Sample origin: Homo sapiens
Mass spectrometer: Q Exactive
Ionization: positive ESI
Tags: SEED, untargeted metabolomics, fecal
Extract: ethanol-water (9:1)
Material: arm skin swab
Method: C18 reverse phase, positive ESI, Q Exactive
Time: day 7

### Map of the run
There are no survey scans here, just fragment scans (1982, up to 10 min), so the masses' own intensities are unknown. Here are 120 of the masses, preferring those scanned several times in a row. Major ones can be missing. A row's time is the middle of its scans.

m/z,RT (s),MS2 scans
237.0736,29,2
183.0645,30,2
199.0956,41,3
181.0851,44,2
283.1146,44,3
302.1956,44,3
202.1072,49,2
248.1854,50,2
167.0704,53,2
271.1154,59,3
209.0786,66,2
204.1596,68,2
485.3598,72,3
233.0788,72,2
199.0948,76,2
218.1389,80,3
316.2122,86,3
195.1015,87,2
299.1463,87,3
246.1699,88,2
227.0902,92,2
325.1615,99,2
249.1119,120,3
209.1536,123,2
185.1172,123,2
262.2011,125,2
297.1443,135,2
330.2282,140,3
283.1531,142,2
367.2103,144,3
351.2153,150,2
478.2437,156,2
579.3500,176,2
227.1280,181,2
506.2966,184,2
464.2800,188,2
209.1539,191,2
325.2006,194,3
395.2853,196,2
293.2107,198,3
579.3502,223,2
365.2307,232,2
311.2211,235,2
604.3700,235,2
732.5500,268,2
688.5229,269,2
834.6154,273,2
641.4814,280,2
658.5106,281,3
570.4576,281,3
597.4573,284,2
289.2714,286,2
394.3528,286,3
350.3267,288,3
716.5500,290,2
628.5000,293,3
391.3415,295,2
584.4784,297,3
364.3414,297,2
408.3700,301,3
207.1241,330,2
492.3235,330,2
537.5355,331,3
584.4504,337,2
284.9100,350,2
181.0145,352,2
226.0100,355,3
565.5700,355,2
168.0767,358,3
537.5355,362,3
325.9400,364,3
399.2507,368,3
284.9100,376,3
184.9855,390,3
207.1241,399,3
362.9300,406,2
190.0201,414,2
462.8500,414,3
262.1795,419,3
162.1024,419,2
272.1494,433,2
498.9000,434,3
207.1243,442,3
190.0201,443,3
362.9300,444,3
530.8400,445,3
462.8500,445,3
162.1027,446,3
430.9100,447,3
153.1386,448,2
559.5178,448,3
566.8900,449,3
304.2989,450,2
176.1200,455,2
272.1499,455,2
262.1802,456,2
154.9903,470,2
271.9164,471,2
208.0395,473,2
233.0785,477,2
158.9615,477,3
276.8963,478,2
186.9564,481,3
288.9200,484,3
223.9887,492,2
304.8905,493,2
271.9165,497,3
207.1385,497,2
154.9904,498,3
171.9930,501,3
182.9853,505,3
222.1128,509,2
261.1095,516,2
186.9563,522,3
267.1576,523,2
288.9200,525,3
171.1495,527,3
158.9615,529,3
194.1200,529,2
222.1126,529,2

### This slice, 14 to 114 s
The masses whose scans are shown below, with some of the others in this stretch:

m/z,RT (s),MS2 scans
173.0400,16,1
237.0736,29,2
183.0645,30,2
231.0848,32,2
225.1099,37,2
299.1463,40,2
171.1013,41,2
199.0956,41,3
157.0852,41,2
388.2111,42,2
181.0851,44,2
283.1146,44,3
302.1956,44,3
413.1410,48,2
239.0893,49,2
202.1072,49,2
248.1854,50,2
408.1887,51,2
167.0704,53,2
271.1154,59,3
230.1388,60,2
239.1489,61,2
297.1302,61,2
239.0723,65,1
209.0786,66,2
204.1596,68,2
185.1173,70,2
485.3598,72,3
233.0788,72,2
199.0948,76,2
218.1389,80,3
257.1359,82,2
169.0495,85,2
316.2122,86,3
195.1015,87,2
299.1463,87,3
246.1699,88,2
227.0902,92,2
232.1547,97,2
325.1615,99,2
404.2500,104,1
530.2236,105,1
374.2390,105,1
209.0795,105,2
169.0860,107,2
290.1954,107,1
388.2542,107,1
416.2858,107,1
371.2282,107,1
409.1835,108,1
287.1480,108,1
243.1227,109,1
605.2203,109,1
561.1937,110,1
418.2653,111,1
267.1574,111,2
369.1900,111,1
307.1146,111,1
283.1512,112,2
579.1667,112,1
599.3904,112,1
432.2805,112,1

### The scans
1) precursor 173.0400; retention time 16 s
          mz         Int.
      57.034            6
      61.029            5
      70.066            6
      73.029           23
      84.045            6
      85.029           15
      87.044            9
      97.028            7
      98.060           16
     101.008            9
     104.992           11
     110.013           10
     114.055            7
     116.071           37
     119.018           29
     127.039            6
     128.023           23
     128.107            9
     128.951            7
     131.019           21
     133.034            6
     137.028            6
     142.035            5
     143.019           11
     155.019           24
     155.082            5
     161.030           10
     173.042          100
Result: Fragments with one fitting formula: 114.055 C5H8NO2+, 87.044 C4H7O2+, 85.029 C4H5O2+, 84.045 C4H6NO+, 73.029 C3H5O2+, 70.066 C4H8N+, 61.029 C2H5O2+, 57.034 C3H5O+. Possible markers: 84.045 (glutamate or glutamine fragment), 70.066 (proline immonium). Formula: undetermined. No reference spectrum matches.

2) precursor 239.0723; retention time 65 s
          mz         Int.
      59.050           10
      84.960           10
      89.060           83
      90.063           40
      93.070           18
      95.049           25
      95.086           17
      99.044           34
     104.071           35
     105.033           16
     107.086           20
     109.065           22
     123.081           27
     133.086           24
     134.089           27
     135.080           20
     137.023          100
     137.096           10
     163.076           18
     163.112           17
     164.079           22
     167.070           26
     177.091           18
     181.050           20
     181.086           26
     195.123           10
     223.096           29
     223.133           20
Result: Fragments with one fitting formula: 163.112 C11H15O+, 137.096 C9H13O+, 123.081 C8H11O+, 107.086 C8H11+, 99.044 C5H7O2+, 95.086 C7H11+, 95.049 C6H7O+, 93.070 C7H9+, 89.060 C4H9O2+, 59.050 C3H7O+. Possible markers: 89.060 (polyethylene glycol unit). Formula: undetermined. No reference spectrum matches.

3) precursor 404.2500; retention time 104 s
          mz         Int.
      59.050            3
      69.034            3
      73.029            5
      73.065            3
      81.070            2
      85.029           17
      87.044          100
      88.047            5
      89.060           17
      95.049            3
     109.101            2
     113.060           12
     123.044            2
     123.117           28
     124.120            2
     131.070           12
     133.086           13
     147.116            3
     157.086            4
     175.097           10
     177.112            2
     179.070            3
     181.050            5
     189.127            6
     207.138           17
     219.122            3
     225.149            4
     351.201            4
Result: Tentative composition C16H38NO10+. Another ion of the same compound would help confirm this.
Annotated peaks: 351.201 = C16H31O8+; 207.138 = C13H19O2+; 189.127 = C13H17O+; 181.050 = C9H9O4+; 175.097 = C8H15O4+; 133.086 = C6H13O3+; 131.070 = C6H11O3+; 123.117 = C9H15+; 113.060 = C6H9O2+; 89.060 = C4H9O2+; 87.044 = C4H7O2+; 85.029 = C4H5O2+; 73.029 = C3H5O2+

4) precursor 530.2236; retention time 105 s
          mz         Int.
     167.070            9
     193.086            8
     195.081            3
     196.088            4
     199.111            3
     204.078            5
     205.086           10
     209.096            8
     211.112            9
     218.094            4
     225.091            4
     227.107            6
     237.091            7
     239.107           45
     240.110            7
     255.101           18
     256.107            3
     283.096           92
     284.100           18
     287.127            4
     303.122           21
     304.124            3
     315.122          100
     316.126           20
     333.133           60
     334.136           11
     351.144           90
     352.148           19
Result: Tentative composition C24H36NO12+.
Annotated peaks: 351.144 = C18H23O7+; 333.133 = C18H21O6+; 303.122 = C17H19O5+; 283.096 = C17H15O4+; 255.101 = C16H15O3+; 239.107 = C16H15O2+; 237.091 = C16H13O2+; 227.107 = C15H15O2+; 225.091 = C15H13O2+; 211.112 = C15H15O+; 209.096 = C15H13O+; 205.086 = C12H13O3+; 193.086 = C11H13O3+; 167.070 = C9H11O3+

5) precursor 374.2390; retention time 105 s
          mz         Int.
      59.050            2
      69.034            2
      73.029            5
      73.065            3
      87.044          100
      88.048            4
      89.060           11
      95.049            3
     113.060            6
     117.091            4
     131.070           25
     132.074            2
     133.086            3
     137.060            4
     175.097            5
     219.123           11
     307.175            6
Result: Tentative composition C15H36NO9+.
Chance of each structure for C15H32O9 [M+NH4]+: 0.41 COC(O)COCCOCCOCCOCCOCCOCCO; 0.59 none of these
Annotated peaks: 307.175 = C14H27O7+; 175.097 = C8H15O4+; 137.060 = C8H9O2+; 131.070 = C6H11O3+; 113.060 = C6H9O2+; 89.060 = C4H9O2+; 87.044 = C4H7O2+; 73.029 = C3H5O2+

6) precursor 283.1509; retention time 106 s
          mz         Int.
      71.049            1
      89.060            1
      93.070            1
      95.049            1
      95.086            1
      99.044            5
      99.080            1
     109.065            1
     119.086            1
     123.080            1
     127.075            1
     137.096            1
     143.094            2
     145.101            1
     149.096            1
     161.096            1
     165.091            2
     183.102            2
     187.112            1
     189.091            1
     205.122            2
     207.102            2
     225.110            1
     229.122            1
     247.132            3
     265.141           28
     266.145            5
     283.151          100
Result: C13H24NaO5+; most likely C13H24O5 as [M+Na]+. No structure assigned.
Annotated peaks: 283.151 = C13H24NaO5+ precursor; 265.141 = C13H22NaO4+; 225.110 = C10H18NaO4+; 205.122 = C13H17O2+; 183.102 = C10H15O3+; 165.091 = C10H13O2+; 123.080 = C8H11O+; 109.065 = C7H9O+; 99.080 = C6H11O+; 99.044 = C5H7O2+

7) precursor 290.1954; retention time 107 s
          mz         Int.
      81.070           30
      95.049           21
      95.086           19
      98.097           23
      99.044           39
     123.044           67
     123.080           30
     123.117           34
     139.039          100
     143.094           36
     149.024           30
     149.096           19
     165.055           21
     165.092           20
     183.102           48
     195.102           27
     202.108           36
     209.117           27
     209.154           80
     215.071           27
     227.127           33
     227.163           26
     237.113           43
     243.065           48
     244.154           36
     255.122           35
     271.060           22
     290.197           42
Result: Tentative composition C14H28NO5+. This scan alone may not settle the call.
Annotated peaks: 290.197 = C14H28NO5+ precursor; 244.154 = C12H22NO4+; 209.154 = C13H21O2+; 209.117 = C12H17O3+; 202.108 = C9H16NO4+; 195.102 = C11H15O3+; 149.096 = C10H13O+; 139.039 = C7H7O3+; 123.117 = C9H15+; 123.080 = C8H11O+; 123.044 = C7H7O2+; 99.044 = C5H7O2+; 98.097 = C6H12N+; 95.086 = C7H11+; 95.049 = C6H7O+; 81.070 = C6H9+

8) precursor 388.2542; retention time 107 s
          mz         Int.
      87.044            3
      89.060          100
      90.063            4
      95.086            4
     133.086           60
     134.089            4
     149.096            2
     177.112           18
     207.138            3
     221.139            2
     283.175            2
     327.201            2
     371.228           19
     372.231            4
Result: [M+NH4]+ of C16H34O9, probably Octaethylene glycol, OCCOCCOCCOCCOCCOCCOCCOCCO. Likely class: Organooxygen compounds.
Chance of each structure for C16H34O9 [M+NH4]+: 0.90 Octaethylene glycol, OCCOCCOCCOCCOCCOCCOCCOCCO; 0.10 none of these
Annotated peaks: 371.228 = C16H35O9+; 177.112 = C8H17O4+ (*CCOCCOCCOCCO); 133.086 = C6H13O3+ (*CCOCCOCCO); 89.060 = C4H9O2+ (*CCOCCO)

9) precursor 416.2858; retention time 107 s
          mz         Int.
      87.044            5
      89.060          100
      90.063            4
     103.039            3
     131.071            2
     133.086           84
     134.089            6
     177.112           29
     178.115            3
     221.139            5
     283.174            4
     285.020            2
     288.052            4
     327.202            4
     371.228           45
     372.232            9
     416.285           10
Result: C18H42NO9+; most likely C18H38O9 as [M+NH4]+. No structure assigned. Likely class: Organooxygen compounds.
Chance of each structure for C18H38O9 [M+NH4]+: 0.41 3,6,9,12,15,18,21,24-octaoxahexacosan-1-ol, CCOCCOCCOCCOCCOCCOCCOCCOCCO; 0.59 none of these
Annotated peaks: 416.285 = C18H42NO9+ precursor; 371.228 = C16H35O9+; 283.174 = C12H27O7+; 221.139 = C10H21O5+; 177.112 = C8H17O4+; 133.086 = C6H13O3+; 89.060 = C4H9O2+; 87.044 = C4H7O2+

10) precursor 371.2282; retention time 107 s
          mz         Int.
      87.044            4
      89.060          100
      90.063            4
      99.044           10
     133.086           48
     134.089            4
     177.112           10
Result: Comes out with scan 8, and together they fit one molecule, C16H34O9, as [M+NH4]+ there and [M+H]+ here. Octaethylene glycol, OCCOCCOCCOCCOCCOCCOCCOCCO; C16H34O9, [M+H]+. No standard was run. Likely class: Organooxygen compounds.
Chance of each structure for C16H34O9 [M+H]+: 0.91 Octaethylene glycol, OCCOCCOCCOCCOCCOCCOCCOCCO; 0.09 none of these
Annotated peaks: 177.112 = C8H17O4+ (*CCOCCOCCOCCO); 133.086 = C6H13O3+ (*CCOCCOCCO); 99.044 = C5H7O2+; 89.060 = C4H9O2+ (*CCOCCO)

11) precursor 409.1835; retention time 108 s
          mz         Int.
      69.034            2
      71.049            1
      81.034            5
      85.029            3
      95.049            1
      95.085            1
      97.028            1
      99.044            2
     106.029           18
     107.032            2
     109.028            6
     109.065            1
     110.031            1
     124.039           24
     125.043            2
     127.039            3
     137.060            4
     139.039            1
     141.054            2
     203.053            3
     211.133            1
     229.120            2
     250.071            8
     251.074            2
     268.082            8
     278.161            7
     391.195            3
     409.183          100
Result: Appears at about the same time as scan 8, and together they fit one molecule, C16H34O9, as [M+NH4]+ there and [M+K]+ here. The ion is then C16H34KO9+.

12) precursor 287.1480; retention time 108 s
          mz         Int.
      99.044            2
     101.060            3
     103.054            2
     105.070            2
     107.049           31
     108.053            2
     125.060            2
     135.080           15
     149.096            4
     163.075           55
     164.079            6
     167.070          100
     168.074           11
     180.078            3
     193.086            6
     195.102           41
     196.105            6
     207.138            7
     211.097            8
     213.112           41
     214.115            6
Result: C14H23O6+; most likely C14H22O6 as [M+H]+. No structure assigned.
Chance of each structure for C14H22O6 [M+H]+: 0.14 COc1cc(CCCO)cc(OC)c1OC(CO)CO; 0.86 none of these
Annotated peaks: 213.112 = C11H17O4+; 211.097 = C11H15O4+; 207.138 = C13H19O2+; 195.102 = C11H15O3+; 193.086 = C11H13O3+; 167.070 = C9H11O3+; 135.080 = C9H11O+; 107.049 = C7H7O+

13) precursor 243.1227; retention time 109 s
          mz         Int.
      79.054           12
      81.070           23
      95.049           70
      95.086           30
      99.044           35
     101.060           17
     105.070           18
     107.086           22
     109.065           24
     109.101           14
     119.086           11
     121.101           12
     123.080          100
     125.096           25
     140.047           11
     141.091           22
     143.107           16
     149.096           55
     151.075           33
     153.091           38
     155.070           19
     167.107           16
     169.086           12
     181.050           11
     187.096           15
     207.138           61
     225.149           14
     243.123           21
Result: C12H19O5+; most likely C12H18O5 as [M+H]+. No structure assigned.
Annotated peaks: 243.123 = C12H19O5+ precursor; 187.096 = C9H15O4+; 181.050 = C9H9O4+; 169.086 = C9H13O3+; 167.107 = C10H15O2+; 155.070 = C8H11O3+; 153.091 = C9H13O2+; 151.075 = C9H11O2+; 149.096 = C10H13O+; 143.107 = C8H15O2+; 141.091 = C8H13O2+; 140.047 = C7H8O3+•; 125.096 = C8H13O+; 123.080 = C8H11O+; 121.101 = C9H13+; 119.086 = C9H11+; 109.101 = C8H13+; 109.065 = C7H9O+; 107.086 = C8H11+; 105.070 = C8H9+; 101.060 = C5H9O2+; 99.044 = C5H7O2+; 95.086 = C7H11+; 95.049 = C6H7O+; 81.070 = C6H9+; 79.054 = C6H7+

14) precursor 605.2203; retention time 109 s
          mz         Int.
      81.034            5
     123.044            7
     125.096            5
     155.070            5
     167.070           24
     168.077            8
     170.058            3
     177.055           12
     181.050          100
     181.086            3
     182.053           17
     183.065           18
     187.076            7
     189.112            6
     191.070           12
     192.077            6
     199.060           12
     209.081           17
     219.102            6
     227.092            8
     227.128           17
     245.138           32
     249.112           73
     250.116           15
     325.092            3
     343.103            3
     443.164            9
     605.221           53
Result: Likely Lyoniresinol 9'-glucoside, COc1cc(C2c3c(cc(OC)c(O)c3OC)CC(CO)C2COC2OC(CO)C(O)C(O)C2O)cc(OC)c1O or a close isomer (C28H38O13, [M+Na]+). This scan alone may not settle the call.
Chance of each structure for C28H38O13 [M+Na]+: 0.40 Lyoniresinol 9'-glucoside, COc1cc(C2c3c(cc(OC)c(O)c3OC)CC(CO)C2COC2OC(CO)C(O)C(O)C2O)cc(OC)c1O; 0.04 Lyoniresinol 9-glucoside, COc1cc(C2c3c(cc(OC)c(O)c3OC)CC(COC3OC(CO)C(O)C(O)C3O)C2CO)cc(OC)c1O; 0.56 none of these
Annotated peaks: 605.221 = C28H38NaO13+ precursor; 249.112 = C14H17O4+; 245.138 = C12H21O5+; 227.128 = C12H19O4+; 227.092 = C11H15O5+; 219.102 = C13H15O3+; 209.081 = C11H13O4+; 199.060 = C9H11O5+; 191.070 = C11H11O3+; 189.112 = C9H17O4+; 187.076 = C12H11O2+; 183.065 = C9H11O4+; 181.050 = C9H9O4+; 177.055 = C10H9O3+; 167.070 = C9H11O3+; 155.070 = C8H11O3+; 125.096 = C8H13O+; 123.044 = C7H7O2+; 81.034 = C5H5O+

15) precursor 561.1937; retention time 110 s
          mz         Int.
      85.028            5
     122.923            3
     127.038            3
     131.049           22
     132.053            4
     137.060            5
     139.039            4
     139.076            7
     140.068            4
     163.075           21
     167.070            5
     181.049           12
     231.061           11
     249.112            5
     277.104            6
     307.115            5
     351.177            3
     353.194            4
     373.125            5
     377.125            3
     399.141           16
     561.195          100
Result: C26H34NaO12+; most likely C26H34O12 as [M+Na]+. No structure assigned. This scan alone may not settle the call.
Annotated peaks: 561.195 = C26H34NaO12+ precursor; 399.141 = C20H24NaO7+; 377.125 = C19H21O8+; 373.125 = C18H22NaO7+; 351.177 = C17H28NaO6+; 307.115 = C14H20NaO6+; 277.104 = C13H18NaO5+; 249.112 = C14H17O4+; 181.049 = C9H9O4+; 167.070 = C9H11O3+; 163.075 = C10H11O2+; 139.076 = C8H11O2+; 139.039 = C7H7O3+; 137.060 = C8H9O2+; 131.049 = C9H7O+; 127.038 = C6H7O3+; 85.028 = C4H5O2+

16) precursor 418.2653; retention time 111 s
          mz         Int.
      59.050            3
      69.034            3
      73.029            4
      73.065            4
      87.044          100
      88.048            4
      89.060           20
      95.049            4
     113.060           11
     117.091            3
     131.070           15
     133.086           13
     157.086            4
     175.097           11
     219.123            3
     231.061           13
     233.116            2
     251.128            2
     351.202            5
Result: [M+NH4]+ of C17H36O10; a weak lead is COC(O)COCCOCCOCCOCCOCCOCCOCCO or something close to it.
Chance of each structure for C17H36O10 [M+NH4]+: 0.17 COC(O)COCCOCCOCCOCCOCCOCCOCCO; 0.83 none of these
Annotated peaks: 351.202 = C16H31O8+; 175.097 = C8H15O4+; 133.086 = C6H13O3+; 131.070 = C6H11O3+; 113.060 = C6H9O2+; 89.060 = C4H9O2+; 87.044 = C4H7O2+; 73.029 = C3H5O2+

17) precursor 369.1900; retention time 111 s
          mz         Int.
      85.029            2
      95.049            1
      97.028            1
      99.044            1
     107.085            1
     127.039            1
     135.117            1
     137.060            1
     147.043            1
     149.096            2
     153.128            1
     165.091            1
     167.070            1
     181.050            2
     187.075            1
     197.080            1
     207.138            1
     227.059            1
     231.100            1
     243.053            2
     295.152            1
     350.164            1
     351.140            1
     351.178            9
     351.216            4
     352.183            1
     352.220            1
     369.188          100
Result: Fragments with one fitting formula: 153.128 C10H17O+, 135.117 C10H15+, 127.039 C6H7O3+, 107.085 C8H11+, 97.028 C5H5O2+, 95.049 C6H7O+, 85.029 C4H5O2+. Formula: undetermined. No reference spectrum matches.

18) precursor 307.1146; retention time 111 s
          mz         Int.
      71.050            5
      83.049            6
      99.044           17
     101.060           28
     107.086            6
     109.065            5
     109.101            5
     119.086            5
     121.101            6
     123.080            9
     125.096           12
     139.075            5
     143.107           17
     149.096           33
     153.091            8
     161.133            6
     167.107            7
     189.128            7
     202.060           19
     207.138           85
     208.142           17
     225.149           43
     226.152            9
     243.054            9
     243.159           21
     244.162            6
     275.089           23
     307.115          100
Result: Tentative composition C14H20NaO6+. Another ion of the same compound would help confirm this.
Annotated peaks: 307.115 = C14H20NaO6+ precursor; 275.089 = C13H16NaO5+; 202.060 = C10H11NaO3+•; 189.128 = C13H17O+; 167.107 = C10H15O2+; 161.133 = C12H17+; 153.091 = C9H13O2+; 149.096 = C10H13O+; 143.107 = C8H15O2+; 139.075 = C8H11O2+; 125.096 = C8H13O+; 123.080 = C8H11O+; 121.101 = C9H13+; 119.086 = C9H11+; 109.101 = C8H13+; 109.065 = C7H9O+; 107.086 = C8H11+; 101.060 = C5H9O2+; 99.044 = C5H7O2+; 83.049 = C5H7O+; 71.050 = C4H7O+

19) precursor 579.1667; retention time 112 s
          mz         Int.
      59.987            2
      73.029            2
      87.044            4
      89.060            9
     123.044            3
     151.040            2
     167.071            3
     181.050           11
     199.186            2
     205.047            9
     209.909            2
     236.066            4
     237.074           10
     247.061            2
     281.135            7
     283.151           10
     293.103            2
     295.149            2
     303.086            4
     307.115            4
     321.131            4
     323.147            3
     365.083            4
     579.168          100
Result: Tentative composition C25H32NaO14+. This scan alone may not settle the call.
Annotated peaks: 579.168 = C25H32NaO14+ precursor; 365.083 = C15H18NaO9+; 323.147 = C15H24NaO6+; 321.131 = C15H22NaO6+; 307.115 = C14H20NaO6+; 303.086 = C16H15O6+; 295.149 = C23H19+; 293.103 = C15H17O6+; 283.151 = C13H24NaO5+; 281.135 = C13H22NaO5+; 247.061 = C13H11O5+; 237.074 = C10H14NaO5+; 236.066 = C10H13NaO5+•; 205.047 = C9H10NaO4+; 181.050 = C9H9O4+; 167.071 = C9H11O3+; 151.040 = C8H7O3+; 123.044 = C7H7O2+; 89.060 = C4H9O2+; 87.044 = C4H7O2+; 73.029 = C3H5O2+

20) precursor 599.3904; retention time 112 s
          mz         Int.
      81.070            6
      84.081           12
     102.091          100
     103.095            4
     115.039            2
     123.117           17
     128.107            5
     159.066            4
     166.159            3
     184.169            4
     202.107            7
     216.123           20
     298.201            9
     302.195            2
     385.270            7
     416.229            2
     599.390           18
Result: Fragments with one fitting formula: 123.117 C9H15+, 102.091 C5H12NO+, 84.081 C5H10N+, 81.070 C6H9+. Formula candidates: C31H55N2O9+ 0.40. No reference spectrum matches.

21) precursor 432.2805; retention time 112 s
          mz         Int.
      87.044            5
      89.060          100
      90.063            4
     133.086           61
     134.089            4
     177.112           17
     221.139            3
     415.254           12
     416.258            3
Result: [M+NH4]+ of C18H38O10, probably Nonaethylene glycol, OCCOCCOCCOCCOCCOCCOCCOCCOCCO. Likely class: Organooxygen compounds.
Chance of each structure for C18H38O10 [M+NH4]+: 0.88 Nonaethylene glycol, OCCOCCOCCOCCOCCOCCOCCOCCOCCO; 0.12 none of these
Annotated peaks: 415.254 = C18H39O10+; 177.112 = C8H17O4+ (*CCOCCOCCOCCO); 133.086 = C6H13O3+ (*CCOCCOCCO); 89.060 = C4H9O2+ (*CCOCCO); 87.044 = C4H7O2+

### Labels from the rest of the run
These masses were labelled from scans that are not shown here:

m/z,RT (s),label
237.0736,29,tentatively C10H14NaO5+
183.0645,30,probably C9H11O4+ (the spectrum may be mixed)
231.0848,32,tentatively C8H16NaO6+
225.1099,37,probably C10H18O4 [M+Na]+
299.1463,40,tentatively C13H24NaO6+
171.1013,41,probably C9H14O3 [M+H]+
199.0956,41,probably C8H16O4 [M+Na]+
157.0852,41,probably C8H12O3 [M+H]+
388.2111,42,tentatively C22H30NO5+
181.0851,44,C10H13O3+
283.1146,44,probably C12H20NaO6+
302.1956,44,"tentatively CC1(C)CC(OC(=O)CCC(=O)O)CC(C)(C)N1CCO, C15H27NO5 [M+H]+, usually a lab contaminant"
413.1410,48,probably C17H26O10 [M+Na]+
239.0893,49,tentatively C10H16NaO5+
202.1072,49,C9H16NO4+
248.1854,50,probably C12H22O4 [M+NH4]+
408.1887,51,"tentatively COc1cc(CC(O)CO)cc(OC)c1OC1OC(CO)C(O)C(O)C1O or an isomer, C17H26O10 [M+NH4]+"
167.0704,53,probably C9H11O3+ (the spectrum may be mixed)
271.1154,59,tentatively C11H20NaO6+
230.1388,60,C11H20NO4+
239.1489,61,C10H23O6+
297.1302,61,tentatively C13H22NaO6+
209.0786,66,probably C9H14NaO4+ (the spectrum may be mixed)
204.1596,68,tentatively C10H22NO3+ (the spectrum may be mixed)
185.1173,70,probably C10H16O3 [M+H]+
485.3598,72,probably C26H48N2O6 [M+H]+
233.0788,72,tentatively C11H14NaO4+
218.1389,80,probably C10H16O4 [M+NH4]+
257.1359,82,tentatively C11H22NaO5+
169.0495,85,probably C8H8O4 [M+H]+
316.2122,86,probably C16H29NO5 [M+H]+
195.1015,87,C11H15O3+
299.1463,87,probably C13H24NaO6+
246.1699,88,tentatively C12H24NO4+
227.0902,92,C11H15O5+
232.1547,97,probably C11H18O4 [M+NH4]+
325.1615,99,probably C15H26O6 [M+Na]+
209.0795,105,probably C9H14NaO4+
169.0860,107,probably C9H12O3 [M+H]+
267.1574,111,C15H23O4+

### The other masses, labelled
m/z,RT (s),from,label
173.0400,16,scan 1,no label
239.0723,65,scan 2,no label
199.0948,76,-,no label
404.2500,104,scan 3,tentatively C16H38NO10+
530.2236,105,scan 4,tentatively C24H36NO12+
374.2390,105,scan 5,tentatively C15H36NO9+
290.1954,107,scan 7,tentatively C14H28NO5+
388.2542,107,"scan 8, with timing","probably [M+NH4]+ of the molecule that gives 371.2282 (Octaethylene glycol), usually a lab contaminant"
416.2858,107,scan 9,"probably C18H38O9 [M+NH4]+, in a PEG-type series, so probably a contaminant"
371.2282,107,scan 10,"Octaethylene glycol, C16H34O9 [M+H]+, usually a lab contaminant"
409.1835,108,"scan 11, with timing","probably [M+K]+ of the molecule that gives 371.2282 (Octaethylene glycol), usually a lab contaminant"
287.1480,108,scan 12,probably C14H22O6 [M+H]+
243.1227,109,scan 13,probably C12H18O5 [M+H]+
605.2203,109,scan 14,"likely Lyoniresinol 9'-glucoside or an isomer, C28H38O13 [M+Na]+"
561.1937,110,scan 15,probably C26H34O12 [M+Na]+
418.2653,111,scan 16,"tentatively COC(O)COCCOCCOCCOCCOCCOCCOCCO or an isomer, C17H36O10 [M+NH4]+, usually a lab contaminant"
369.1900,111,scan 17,no label
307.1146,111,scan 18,tentatively C14H20NaO6+
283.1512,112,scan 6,probably C13H24O5 [M+Na]+
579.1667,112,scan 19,tentatively C25H32NaO14+
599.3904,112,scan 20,no label
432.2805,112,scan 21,"likely Nonaethylene glycol, C18H38O10 [M+NH4]+, usually a lab contaminant"

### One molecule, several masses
- At 107 s, 3 masses probably come from one molecule, Octaethylene glycol (C16H34O9), usually a lab contaminant: 371.2282 [M+H]+, 388.2542 [M+NH4]+ and 409.1835 [M+K]+.